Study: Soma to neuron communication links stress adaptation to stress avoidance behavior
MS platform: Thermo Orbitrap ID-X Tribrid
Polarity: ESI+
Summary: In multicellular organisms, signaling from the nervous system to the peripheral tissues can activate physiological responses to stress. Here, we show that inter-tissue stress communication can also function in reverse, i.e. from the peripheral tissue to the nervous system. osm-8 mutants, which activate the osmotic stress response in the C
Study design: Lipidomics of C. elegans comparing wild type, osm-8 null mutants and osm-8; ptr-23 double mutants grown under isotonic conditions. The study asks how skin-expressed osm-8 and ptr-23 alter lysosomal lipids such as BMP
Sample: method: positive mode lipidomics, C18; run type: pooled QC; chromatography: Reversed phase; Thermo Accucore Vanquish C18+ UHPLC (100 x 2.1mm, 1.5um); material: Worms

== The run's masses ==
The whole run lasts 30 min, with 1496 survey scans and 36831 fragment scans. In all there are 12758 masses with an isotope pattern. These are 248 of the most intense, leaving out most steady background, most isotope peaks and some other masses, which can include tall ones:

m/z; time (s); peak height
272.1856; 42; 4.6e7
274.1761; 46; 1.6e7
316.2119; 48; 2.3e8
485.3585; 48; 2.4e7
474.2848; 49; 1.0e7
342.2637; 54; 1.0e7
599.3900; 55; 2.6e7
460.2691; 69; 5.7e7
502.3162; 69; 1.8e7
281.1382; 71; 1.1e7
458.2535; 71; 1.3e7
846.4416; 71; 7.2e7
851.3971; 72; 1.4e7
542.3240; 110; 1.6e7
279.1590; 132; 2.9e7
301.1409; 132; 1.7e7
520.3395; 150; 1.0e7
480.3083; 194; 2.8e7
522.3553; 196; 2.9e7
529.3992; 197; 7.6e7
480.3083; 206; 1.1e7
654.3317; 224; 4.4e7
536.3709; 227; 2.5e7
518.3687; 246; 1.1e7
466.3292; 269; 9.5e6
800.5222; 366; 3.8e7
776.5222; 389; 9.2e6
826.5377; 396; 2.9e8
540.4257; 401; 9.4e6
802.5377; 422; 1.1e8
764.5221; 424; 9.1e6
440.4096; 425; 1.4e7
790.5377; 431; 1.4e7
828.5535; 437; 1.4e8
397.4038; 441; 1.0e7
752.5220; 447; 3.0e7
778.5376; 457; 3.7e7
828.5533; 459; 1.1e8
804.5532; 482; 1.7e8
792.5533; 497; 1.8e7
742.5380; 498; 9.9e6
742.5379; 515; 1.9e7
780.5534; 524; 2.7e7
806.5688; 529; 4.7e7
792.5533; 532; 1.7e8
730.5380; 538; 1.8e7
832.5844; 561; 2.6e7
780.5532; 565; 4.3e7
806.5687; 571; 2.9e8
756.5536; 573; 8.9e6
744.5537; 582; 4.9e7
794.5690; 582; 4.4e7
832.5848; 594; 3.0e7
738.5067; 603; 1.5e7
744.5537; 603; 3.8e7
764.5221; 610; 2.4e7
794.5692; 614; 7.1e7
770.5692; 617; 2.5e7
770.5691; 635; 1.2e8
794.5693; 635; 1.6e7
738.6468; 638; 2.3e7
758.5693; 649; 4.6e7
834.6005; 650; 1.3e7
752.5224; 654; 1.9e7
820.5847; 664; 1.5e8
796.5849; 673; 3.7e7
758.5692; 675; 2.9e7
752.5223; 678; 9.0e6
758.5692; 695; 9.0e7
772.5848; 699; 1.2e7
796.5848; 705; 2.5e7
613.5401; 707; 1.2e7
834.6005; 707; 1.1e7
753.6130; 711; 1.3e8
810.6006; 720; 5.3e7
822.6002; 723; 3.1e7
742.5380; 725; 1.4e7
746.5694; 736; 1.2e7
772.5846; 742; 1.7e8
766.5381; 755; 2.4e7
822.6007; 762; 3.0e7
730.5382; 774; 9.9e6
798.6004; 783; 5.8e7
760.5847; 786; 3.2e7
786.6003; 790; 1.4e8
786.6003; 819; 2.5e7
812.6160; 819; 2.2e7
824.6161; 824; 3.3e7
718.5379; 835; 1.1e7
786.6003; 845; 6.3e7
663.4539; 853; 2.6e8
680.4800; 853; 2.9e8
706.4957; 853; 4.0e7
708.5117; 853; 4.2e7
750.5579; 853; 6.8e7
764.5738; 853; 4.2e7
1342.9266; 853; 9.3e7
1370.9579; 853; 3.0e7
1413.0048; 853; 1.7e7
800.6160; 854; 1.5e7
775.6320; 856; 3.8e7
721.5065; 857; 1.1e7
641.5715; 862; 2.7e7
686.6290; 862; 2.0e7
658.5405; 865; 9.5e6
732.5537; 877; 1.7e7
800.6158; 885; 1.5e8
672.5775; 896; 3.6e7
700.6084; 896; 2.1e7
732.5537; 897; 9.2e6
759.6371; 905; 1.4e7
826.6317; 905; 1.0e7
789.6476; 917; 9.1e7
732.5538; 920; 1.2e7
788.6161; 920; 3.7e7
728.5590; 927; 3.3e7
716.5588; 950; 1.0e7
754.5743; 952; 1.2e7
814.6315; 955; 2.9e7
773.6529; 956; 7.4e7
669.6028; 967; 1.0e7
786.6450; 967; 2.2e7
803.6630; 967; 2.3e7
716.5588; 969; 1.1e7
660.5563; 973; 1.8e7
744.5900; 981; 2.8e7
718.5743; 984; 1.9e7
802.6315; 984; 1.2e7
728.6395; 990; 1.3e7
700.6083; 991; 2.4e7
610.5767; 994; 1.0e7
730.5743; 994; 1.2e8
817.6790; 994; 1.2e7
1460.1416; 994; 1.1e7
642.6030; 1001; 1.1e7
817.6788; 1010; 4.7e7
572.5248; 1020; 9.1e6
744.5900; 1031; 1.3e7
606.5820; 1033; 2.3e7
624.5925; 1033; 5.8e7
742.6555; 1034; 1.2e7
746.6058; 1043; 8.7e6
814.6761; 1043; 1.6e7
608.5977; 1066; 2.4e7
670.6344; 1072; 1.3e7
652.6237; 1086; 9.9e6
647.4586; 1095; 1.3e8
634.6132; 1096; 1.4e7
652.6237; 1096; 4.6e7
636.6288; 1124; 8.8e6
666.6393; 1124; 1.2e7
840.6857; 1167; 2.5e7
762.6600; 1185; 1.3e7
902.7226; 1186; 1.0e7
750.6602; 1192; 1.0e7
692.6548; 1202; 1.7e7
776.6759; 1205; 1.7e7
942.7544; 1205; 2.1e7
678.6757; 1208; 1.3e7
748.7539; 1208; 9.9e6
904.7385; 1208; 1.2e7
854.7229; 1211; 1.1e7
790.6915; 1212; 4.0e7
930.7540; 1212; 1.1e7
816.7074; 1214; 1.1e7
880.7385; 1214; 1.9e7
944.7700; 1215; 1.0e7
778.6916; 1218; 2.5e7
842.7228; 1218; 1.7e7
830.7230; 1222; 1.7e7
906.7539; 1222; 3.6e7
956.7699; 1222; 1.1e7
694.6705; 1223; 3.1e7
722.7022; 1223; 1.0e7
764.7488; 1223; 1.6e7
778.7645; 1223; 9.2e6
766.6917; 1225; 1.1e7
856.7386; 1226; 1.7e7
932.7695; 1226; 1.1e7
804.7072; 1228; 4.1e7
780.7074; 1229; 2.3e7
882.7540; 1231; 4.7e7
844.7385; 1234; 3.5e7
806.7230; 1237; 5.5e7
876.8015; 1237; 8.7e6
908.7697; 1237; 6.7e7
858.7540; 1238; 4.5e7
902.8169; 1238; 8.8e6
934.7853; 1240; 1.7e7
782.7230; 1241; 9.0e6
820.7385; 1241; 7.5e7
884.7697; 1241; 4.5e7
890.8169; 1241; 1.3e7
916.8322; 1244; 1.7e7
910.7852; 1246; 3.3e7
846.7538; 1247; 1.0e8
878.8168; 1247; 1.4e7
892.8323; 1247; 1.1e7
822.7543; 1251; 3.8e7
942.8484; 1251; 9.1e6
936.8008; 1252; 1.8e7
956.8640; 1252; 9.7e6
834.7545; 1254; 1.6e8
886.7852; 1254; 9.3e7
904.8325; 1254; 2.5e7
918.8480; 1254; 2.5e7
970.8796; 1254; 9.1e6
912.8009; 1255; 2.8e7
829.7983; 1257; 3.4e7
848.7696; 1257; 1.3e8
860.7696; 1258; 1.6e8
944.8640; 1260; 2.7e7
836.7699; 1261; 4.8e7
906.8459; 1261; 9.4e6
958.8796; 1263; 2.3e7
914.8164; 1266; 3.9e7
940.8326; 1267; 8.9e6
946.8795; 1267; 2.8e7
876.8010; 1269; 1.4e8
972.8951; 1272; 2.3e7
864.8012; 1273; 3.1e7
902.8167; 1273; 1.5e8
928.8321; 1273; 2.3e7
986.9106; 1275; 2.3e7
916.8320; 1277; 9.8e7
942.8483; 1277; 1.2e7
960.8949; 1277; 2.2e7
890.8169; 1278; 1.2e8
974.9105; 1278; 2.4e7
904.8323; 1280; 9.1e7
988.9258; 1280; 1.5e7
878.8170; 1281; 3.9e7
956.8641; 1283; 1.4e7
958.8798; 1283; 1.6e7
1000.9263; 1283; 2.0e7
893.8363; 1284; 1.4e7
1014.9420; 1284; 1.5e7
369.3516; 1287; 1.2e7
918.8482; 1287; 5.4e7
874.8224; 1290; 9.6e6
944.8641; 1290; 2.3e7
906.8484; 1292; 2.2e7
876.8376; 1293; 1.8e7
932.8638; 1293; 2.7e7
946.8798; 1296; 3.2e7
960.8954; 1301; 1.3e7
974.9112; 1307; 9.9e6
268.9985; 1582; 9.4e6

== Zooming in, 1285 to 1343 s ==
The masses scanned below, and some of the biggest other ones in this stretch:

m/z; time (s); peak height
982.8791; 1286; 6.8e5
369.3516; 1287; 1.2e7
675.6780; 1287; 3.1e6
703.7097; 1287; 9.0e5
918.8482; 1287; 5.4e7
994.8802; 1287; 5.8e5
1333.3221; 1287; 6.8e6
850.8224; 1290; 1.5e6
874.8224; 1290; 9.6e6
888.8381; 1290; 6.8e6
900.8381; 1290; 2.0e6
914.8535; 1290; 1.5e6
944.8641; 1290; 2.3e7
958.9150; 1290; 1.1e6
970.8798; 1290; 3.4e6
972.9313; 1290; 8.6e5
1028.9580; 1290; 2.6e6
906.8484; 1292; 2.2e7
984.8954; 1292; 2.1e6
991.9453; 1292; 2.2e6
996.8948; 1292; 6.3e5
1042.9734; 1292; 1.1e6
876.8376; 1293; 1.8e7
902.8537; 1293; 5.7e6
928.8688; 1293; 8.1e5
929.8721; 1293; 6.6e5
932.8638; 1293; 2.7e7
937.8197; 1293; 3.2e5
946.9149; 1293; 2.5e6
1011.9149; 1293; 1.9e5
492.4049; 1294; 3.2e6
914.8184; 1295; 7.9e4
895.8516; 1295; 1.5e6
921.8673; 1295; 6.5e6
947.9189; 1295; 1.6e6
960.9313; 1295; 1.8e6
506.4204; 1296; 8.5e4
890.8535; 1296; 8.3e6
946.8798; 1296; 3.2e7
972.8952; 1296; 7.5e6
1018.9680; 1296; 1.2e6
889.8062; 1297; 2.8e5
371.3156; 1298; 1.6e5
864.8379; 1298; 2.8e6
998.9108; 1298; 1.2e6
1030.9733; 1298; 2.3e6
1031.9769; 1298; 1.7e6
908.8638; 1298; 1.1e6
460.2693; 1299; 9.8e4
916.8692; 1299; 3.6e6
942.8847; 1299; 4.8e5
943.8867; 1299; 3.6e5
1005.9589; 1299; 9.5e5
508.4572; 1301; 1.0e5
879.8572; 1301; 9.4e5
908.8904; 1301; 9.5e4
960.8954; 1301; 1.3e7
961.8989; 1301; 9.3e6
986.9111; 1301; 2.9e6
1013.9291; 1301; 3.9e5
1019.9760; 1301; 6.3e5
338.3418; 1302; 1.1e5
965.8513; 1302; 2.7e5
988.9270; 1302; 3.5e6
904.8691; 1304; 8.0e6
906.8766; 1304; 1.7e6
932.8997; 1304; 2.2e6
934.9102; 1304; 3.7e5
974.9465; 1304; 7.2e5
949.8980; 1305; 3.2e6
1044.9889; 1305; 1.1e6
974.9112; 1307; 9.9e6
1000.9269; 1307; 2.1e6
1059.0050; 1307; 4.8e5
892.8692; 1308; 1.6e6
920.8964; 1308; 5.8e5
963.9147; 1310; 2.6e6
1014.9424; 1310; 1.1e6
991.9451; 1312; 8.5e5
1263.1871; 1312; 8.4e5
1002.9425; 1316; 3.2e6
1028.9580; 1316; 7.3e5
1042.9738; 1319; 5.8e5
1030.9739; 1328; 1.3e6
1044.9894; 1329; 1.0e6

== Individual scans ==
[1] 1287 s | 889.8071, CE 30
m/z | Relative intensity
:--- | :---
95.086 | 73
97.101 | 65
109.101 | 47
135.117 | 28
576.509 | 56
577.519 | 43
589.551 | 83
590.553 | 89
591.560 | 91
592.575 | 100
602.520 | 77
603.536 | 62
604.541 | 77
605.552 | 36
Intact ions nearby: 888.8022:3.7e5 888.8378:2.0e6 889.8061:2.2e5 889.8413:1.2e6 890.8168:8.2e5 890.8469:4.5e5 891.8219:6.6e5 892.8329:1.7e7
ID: Tentative composition C56H106NO6+. What was isolated is the M+1 isotope of that ion. The spectrum may be mixed.

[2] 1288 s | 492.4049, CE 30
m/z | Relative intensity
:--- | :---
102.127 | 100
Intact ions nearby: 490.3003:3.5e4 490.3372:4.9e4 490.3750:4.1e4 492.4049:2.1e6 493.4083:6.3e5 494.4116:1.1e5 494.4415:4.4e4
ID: Tentative composition C30H54NO4+.
Peak formulas, by exact mass:
m/z 102.127 C6H16N+

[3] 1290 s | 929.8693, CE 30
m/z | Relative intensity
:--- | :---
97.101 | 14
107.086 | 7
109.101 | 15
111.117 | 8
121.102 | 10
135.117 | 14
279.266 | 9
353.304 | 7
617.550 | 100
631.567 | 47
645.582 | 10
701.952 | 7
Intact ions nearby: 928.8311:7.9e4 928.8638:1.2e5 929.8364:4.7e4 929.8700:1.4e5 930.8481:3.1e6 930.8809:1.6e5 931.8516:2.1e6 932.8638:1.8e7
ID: Tentative composition C60H114NO5+.

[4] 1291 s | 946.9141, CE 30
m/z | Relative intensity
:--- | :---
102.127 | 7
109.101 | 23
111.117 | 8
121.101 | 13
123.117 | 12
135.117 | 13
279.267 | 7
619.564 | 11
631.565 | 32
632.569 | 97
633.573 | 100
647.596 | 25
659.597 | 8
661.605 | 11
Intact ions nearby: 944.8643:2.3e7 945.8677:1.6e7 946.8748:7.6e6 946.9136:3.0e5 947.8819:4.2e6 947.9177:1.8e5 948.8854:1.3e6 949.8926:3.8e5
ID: Small ions: 135.117 C10H15+, 123.117 C9H15+, 121.101 C9H13+, 111.117 C8H15+, 109.101 C8H13+, 102.127 C6H16N+. The spectrum may be mixed.

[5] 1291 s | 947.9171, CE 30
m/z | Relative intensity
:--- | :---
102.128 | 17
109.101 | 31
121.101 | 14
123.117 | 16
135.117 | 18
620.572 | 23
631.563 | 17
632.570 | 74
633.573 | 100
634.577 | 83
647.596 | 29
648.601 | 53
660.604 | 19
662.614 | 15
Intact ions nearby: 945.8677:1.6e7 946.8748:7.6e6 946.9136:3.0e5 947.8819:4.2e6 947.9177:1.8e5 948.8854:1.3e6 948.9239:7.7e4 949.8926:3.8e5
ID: Small ions: 135.117 C10H15+, 121.101 C9H13+, 109.101 C8H13+, 102.128 C6H16N+. The spectrum may be mixed.

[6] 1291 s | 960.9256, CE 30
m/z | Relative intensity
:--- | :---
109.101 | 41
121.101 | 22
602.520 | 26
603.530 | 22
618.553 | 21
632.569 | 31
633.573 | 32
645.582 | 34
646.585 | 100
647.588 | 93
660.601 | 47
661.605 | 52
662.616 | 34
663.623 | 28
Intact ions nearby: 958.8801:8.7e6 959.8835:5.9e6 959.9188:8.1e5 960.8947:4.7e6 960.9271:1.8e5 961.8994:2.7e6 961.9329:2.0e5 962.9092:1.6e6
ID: Small ions: 121.101 C9H13+, 109.101 C8H13+. The spectrum may be mixed.

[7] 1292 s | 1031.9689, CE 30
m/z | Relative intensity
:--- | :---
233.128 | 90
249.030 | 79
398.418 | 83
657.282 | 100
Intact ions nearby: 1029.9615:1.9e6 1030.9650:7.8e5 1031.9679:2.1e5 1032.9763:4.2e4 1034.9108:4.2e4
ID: Tentative composition C65H127N2O6+. This ion alone may not settle the call. Much of the strong signal is not assigned to this ion.

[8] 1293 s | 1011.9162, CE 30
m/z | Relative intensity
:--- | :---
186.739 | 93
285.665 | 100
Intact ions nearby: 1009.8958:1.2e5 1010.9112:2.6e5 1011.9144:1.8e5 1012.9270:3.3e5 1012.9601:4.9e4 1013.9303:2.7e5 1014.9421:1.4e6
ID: Tentative composition C65H120NO6+. What was isolated is the M+1 isotope of that ion.

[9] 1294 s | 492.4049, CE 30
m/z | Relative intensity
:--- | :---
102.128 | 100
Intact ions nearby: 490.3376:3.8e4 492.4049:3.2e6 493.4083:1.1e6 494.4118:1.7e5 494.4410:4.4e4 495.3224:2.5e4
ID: Tentative composition C30H54NO4+.
Peak formulas, by exact mass:
m/z 102.128 C6H16N+

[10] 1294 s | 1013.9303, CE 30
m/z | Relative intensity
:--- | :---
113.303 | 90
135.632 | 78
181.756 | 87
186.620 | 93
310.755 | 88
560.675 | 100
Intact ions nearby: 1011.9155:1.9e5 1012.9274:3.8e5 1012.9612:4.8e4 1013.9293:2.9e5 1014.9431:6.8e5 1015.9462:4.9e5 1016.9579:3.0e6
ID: Tentative composition C65H122NO6+. What was isolated is the M+1 isotope of that ion.

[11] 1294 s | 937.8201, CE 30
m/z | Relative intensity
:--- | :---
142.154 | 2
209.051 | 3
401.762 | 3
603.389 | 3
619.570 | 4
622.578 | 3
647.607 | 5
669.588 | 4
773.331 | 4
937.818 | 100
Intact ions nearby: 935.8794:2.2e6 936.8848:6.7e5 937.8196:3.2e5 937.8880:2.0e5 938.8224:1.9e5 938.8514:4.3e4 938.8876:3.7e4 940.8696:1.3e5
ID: The ion is C59H110NaO6+. This ion alone may not settle the call.

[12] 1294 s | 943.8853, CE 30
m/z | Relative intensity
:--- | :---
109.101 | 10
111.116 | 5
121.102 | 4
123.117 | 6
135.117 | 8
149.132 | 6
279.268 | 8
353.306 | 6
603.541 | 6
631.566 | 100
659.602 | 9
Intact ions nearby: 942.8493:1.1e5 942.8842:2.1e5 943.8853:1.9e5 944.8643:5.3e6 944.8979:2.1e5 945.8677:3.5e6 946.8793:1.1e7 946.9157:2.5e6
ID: Small ions: 149.132 C11H17+, 135.117 C10H15+, 123.117 C9H15+, 109.101 C8H13+.

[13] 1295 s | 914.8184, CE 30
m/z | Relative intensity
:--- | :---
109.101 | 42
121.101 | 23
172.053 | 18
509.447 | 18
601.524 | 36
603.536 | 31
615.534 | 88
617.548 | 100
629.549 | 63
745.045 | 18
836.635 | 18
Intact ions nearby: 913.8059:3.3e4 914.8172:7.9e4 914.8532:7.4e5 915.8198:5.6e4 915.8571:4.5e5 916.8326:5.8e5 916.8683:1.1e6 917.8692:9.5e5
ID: Tentative composition C58H108NO6+.
Peak formulas, by exact mass:
m/z 629.549 C41H73O4+
m/z 617.548 C40H73O4+
m/z 615.534 C40H71O4+
m/z 172.053 C11H8O2+•
m/z 121.101 C9H13+
m/z 109.101 C8H13+

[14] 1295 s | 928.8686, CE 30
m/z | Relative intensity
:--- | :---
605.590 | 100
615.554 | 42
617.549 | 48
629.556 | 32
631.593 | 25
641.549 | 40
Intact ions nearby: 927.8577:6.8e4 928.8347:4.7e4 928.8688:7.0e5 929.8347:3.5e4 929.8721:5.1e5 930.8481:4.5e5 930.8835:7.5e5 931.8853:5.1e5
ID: Tentative composition C60H114NO5+. A better scan would help confirm this.

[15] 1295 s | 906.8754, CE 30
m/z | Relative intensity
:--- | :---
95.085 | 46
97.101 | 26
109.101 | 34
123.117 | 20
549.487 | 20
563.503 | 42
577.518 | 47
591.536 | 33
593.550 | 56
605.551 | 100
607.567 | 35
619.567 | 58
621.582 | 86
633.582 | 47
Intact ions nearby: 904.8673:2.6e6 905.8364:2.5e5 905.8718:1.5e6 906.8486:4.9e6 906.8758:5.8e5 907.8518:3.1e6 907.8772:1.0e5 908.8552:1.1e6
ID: Tentative composition C58H114NO5+. The spectrum may be mixed.

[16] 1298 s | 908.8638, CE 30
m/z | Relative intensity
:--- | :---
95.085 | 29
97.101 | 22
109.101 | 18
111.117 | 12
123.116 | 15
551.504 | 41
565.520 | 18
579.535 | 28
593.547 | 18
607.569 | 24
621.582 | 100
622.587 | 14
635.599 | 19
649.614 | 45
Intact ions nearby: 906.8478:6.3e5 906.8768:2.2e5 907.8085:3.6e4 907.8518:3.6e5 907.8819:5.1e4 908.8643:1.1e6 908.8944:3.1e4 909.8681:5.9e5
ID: Level 3: TG 54:0 | C57H110O6 | [M+NH4]+.
Peak formulas, by exact mass:
m/z 621.582 C40H77O4+
m/z 579.535 C37H71O4+
m/z 123.116 C9H15+
m/z 111.117 C8H15+
m/z 109.101 C8H13+
m/z 97.101 C7H13+
m/z 95.085 C7H11+

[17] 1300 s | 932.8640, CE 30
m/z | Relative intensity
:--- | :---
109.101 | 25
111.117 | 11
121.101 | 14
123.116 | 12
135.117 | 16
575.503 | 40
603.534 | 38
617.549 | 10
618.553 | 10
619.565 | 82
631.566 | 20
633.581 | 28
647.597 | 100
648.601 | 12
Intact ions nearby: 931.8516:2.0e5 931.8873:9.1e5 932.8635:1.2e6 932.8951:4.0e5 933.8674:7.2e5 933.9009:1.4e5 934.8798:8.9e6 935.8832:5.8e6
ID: Level 3: TG 56:2 | C59H110O6 | [M+NH4]+. Only the total of carbons and double bonds is known.
Peak formulas, by exact mass:
m/z 647.597 C42H79O4+
m/z 633.581 C41H77O4+
m/z 631.566 C41H75O4+
m/z 619.565 C40H75O4+
m/z 617.549 C40H73O4+
m/z 603.534 C39H71O4+
m/z 575.503 C37H67O4+
m/z 135.117 C10H15+
m/z 123.116 C9H15+
m/z 121.101 C9H13+
m/z 111.117 C8H15+
m/z 109.101 C8H13+

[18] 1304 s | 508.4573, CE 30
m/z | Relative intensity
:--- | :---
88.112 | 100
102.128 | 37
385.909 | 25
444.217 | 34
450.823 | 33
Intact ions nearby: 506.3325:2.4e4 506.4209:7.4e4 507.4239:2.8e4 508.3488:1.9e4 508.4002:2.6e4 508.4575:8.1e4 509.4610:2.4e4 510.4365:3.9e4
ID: Small ions: 102.128 C6H16N+, 88.112 C5H14N+.

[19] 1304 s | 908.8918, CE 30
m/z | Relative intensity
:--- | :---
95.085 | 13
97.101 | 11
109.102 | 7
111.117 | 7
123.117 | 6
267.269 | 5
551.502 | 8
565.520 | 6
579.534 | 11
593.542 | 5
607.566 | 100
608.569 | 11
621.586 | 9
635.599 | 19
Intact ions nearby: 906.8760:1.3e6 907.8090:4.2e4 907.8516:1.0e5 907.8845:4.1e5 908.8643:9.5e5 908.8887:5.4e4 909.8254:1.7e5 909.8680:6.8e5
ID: Tentative composition C58H116NO5+. The spectrum may be mixed.

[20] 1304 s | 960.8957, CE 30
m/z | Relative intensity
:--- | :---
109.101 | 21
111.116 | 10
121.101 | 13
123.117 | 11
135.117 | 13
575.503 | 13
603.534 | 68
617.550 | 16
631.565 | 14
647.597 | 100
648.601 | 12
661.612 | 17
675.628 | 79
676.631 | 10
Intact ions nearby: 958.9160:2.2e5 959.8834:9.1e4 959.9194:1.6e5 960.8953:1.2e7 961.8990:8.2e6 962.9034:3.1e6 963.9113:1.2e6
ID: [M+NH4]+ of TG 58:2, C61H114O6 (rule-based lipid annotation). Only the total of carbons and double bonds is known.
Peak formulas, by exact mass:
m/z 675.628 C44H83O4+
m/z 661.612 C43H81O4+
m/z 647.597 C42H79O4+
m/z 631.565 C41H75O4+
m/z 617.550 C40H73O4+
m/z 603.534 C39H71O4+
m/z 575.503 C37H67O4+
m/z 135.117 C10H15+
m/z 123.117 C9H15+
m/z 121.101 C9H13+
m/z 111.116 C8H15+
m/z 109.101 C8H13+

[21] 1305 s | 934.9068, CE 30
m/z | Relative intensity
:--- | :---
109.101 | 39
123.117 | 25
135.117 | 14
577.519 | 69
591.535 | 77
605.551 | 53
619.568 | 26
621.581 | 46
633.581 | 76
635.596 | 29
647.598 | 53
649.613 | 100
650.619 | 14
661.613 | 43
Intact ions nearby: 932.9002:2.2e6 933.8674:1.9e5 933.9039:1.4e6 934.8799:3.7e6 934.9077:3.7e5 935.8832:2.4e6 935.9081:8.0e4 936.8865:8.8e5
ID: Small ions: 135.117 C10H15+, 123.117 C9H15+, 109.101 C8H13+. The spectrum may be mixed.

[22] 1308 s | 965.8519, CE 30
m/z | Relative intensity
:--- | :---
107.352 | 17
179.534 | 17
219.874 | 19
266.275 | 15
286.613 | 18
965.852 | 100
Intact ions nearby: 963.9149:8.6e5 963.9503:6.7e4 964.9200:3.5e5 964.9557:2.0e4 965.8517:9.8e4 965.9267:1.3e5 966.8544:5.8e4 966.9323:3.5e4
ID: Appears at about the same time as scan 20, and the two masses fit one molecule, C61H114O6, as [M+NH4]+ there and [M+Na]+ here. That would make the ion C61H114NaO6+.

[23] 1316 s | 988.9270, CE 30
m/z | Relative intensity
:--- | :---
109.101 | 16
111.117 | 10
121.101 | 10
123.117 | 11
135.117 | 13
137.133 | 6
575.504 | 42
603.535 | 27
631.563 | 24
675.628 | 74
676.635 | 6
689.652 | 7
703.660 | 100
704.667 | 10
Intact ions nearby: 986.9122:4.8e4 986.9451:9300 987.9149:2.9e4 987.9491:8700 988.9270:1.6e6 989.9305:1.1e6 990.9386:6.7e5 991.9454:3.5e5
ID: Lipid: TG 60:2 (C63H118O6, [M+NH4]+). Only the total of carbons and double bonds is known.
Peak formulas, by exact mass:
m/z 703.660 C46H87O4+
m/z 675.628 C44H83O4+
m/z 631.563 C41H75O4+
m/z 603.535 C39H71O4+
m/z 575.504 C37H67O4+
m/z 137.133 C10H17+
m/z 135.117 C10H15+
m/z 123.117 C9H15+
m/z 121.101 C9H13+
m/z 111.117 C8H15+
m/z 109.101 C8H13+

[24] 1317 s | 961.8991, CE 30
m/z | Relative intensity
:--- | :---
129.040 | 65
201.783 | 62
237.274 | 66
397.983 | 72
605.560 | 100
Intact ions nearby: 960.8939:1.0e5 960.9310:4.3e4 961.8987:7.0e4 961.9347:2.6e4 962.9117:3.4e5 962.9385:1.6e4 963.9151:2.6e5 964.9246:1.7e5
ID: Tentative composition C61H118NO6+. What was isolated is the M+1 isotope of that ion.

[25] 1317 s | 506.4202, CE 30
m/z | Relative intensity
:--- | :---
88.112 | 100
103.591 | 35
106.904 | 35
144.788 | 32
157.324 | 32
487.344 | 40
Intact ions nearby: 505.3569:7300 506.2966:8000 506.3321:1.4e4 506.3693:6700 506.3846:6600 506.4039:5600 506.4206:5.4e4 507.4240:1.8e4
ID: Tentative composition C31H56NO4+. Much of the strong signal is not assigned to this ion.

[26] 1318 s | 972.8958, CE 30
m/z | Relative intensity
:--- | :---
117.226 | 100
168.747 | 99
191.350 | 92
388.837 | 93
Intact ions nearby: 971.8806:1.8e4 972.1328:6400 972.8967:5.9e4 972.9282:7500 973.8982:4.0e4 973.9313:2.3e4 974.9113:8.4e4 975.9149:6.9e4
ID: Tentative composition C62H118NO6+. A better scan would help confirm this. Much of the strong signal is not assigned to this ion.

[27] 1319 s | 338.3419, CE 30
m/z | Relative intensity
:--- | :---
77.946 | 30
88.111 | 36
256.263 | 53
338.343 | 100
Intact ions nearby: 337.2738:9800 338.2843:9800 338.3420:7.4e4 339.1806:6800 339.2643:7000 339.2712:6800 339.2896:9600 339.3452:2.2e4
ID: Tentative composition C22H44NO+.
Possible structures for C22H43NO [M+H]+ (probability):
0.18 N-cyclohexylhexadecanamide, CCCCCCCCCCCCCCCC(=O)NC1CCCCC1
0.82 other
Peak formulas, by exact mass:
m/z 338.343 C22H44NO+ (precursor)
m/z 256.263 C16H34NO+ (loss of C6H10)
m/z 88.111 C5H14N+

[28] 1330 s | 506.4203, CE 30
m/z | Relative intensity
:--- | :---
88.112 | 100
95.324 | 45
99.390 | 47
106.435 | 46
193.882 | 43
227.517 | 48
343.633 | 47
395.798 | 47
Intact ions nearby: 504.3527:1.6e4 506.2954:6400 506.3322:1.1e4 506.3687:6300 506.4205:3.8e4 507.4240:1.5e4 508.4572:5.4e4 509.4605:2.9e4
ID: Tentative composition C31H56NO4+. A better scan would help confirm this. Much of the strong signal is not assigned to this ion.

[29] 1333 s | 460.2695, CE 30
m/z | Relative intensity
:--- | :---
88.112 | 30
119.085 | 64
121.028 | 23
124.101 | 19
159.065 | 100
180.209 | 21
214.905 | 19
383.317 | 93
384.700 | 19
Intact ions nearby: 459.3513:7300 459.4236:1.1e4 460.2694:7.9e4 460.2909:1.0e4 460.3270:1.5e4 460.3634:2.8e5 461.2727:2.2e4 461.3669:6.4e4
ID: Small ions: 159.065 C7H11O4+, 119.085 C9H11+, 88.112 C5H14N+. The spectrum may be mixed.

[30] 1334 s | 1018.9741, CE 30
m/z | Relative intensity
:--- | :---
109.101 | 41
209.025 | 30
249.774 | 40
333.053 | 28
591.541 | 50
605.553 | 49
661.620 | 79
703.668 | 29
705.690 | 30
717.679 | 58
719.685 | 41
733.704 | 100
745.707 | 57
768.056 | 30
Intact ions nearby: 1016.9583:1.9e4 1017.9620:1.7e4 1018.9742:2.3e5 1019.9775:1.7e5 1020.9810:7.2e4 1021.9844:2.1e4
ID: C65H128NO6+; most likely C65H124O6 as [M+NH4]+. No structure assigned.

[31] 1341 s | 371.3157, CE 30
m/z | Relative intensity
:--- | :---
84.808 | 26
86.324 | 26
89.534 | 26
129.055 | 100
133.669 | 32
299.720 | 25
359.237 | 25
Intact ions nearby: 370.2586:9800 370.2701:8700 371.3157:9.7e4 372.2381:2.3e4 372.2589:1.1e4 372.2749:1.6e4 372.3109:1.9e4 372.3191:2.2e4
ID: The ion is C22H43O4+. A better scan would help confirm this. Much of the strong signal is not assigned to this ion.

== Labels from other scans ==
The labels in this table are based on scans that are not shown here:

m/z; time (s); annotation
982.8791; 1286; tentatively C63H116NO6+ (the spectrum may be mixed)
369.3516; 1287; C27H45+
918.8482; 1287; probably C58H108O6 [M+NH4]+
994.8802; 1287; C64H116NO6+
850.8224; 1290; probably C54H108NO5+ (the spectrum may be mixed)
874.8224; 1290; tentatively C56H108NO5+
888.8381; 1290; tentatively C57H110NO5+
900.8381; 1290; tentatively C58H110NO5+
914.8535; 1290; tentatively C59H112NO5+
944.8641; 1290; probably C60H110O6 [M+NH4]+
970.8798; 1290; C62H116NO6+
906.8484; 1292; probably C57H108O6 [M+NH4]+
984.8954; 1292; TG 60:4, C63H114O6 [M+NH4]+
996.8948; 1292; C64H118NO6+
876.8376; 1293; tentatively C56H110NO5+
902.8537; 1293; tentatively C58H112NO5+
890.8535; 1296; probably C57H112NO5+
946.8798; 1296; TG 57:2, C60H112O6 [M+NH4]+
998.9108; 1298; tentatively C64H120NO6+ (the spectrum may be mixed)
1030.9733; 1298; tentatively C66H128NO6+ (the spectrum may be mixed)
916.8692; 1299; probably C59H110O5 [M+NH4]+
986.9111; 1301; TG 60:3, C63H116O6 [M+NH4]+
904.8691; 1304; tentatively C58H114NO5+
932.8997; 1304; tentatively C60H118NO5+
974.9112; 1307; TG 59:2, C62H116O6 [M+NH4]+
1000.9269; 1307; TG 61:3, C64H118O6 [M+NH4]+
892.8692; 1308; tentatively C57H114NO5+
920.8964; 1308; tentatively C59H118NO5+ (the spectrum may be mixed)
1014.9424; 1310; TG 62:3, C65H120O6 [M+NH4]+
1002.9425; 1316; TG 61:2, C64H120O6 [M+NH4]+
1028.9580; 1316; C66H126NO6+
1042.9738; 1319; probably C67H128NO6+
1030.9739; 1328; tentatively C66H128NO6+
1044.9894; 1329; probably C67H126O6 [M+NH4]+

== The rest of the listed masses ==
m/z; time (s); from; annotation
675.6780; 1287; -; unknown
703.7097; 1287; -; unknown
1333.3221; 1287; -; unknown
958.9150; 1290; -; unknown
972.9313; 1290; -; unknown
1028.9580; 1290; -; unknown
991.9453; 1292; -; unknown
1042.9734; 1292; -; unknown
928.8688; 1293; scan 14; tentatively C60H114NO5+
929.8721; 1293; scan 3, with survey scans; probably an isotope peak of 928.8688
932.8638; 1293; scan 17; TG 56:2, C59H110O6 [M+NH4]+
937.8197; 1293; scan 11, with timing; probably [M+Na]+ of the molecule that gives 932.8638 (TG 56:2)
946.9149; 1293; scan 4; unknown
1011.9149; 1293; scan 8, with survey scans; probably an isotope peak of 1010.9107
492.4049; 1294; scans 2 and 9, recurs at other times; tentatively C30H54NO4+ (perhaps background, or a peak's tail)
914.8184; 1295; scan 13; tentatively C58H108NO6+
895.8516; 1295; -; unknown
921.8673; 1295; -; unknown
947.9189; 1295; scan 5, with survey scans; probably an isotope peak of 946.9149
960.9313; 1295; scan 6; unknown
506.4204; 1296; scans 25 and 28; tentatively C31H56NO4+ (the spectrum may be mixed)
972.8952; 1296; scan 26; tentatively C62H118NO6+ (the spectrum may be mixed)
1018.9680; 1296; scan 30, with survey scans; probably an isotope peak of 1016.9575, and not the ion that its scan alone suggests
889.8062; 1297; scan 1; perhaps an isotope peak of C56H106NO6+
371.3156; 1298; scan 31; probably C22H43O4+ (the spectrum may be mixed)
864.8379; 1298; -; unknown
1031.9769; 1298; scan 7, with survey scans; probably an isotope peak of 1030.9733, and not the ion that its scan alone suggests
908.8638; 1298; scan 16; TG 54:0, C57H110O6 [M+NH4]+
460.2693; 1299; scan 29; unknown
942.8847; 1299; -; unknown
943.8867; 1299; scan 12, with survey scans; probably an isotope peak of 942.8847
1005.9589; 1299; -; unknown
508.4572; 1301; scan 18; unknown
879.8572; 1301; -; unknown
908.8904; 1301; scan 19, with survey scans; probably an isotope peak of 904.8691
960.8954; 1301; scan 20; TG 58:2, C61H114O6 [M+NH4]+
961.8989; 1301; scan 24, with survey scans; probably an isotope peak of 960.8954
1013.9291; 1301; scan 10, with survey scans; probably an isotope peak of 1012.9266
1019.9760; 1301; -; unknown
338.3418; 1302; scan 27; tentatively C22H44NO+
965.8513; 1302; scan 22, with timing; probably [M+Na]+ of the molecule that gives 960.8954 (TG 58:2)
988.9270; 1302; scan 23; TG 60:2, C63H118O6 [M+NH4]+
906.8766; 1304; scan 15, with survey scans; probably an isotope peak of 904.8691
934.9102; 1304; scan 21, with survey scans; probably an isotope peak of 932.8997
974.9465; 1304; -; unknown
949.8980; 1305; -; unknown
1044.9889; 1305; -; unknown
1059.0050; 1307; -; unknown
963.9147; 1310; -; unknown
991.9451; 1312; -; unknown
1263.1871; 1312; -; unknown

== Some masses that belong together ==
- At 1293 s, 2 masses probably come from one molecule, TG 56:2 (C59H110O6): 932.8638 [M+NH4]+ and 937.8197 [M+Na]+.
- At 1301 s, 2 masses probably come from one molecule, TG 58:2 (C61H114O6): 960.8954 [M+NH4]+ and 965.8513 [M+Na]+.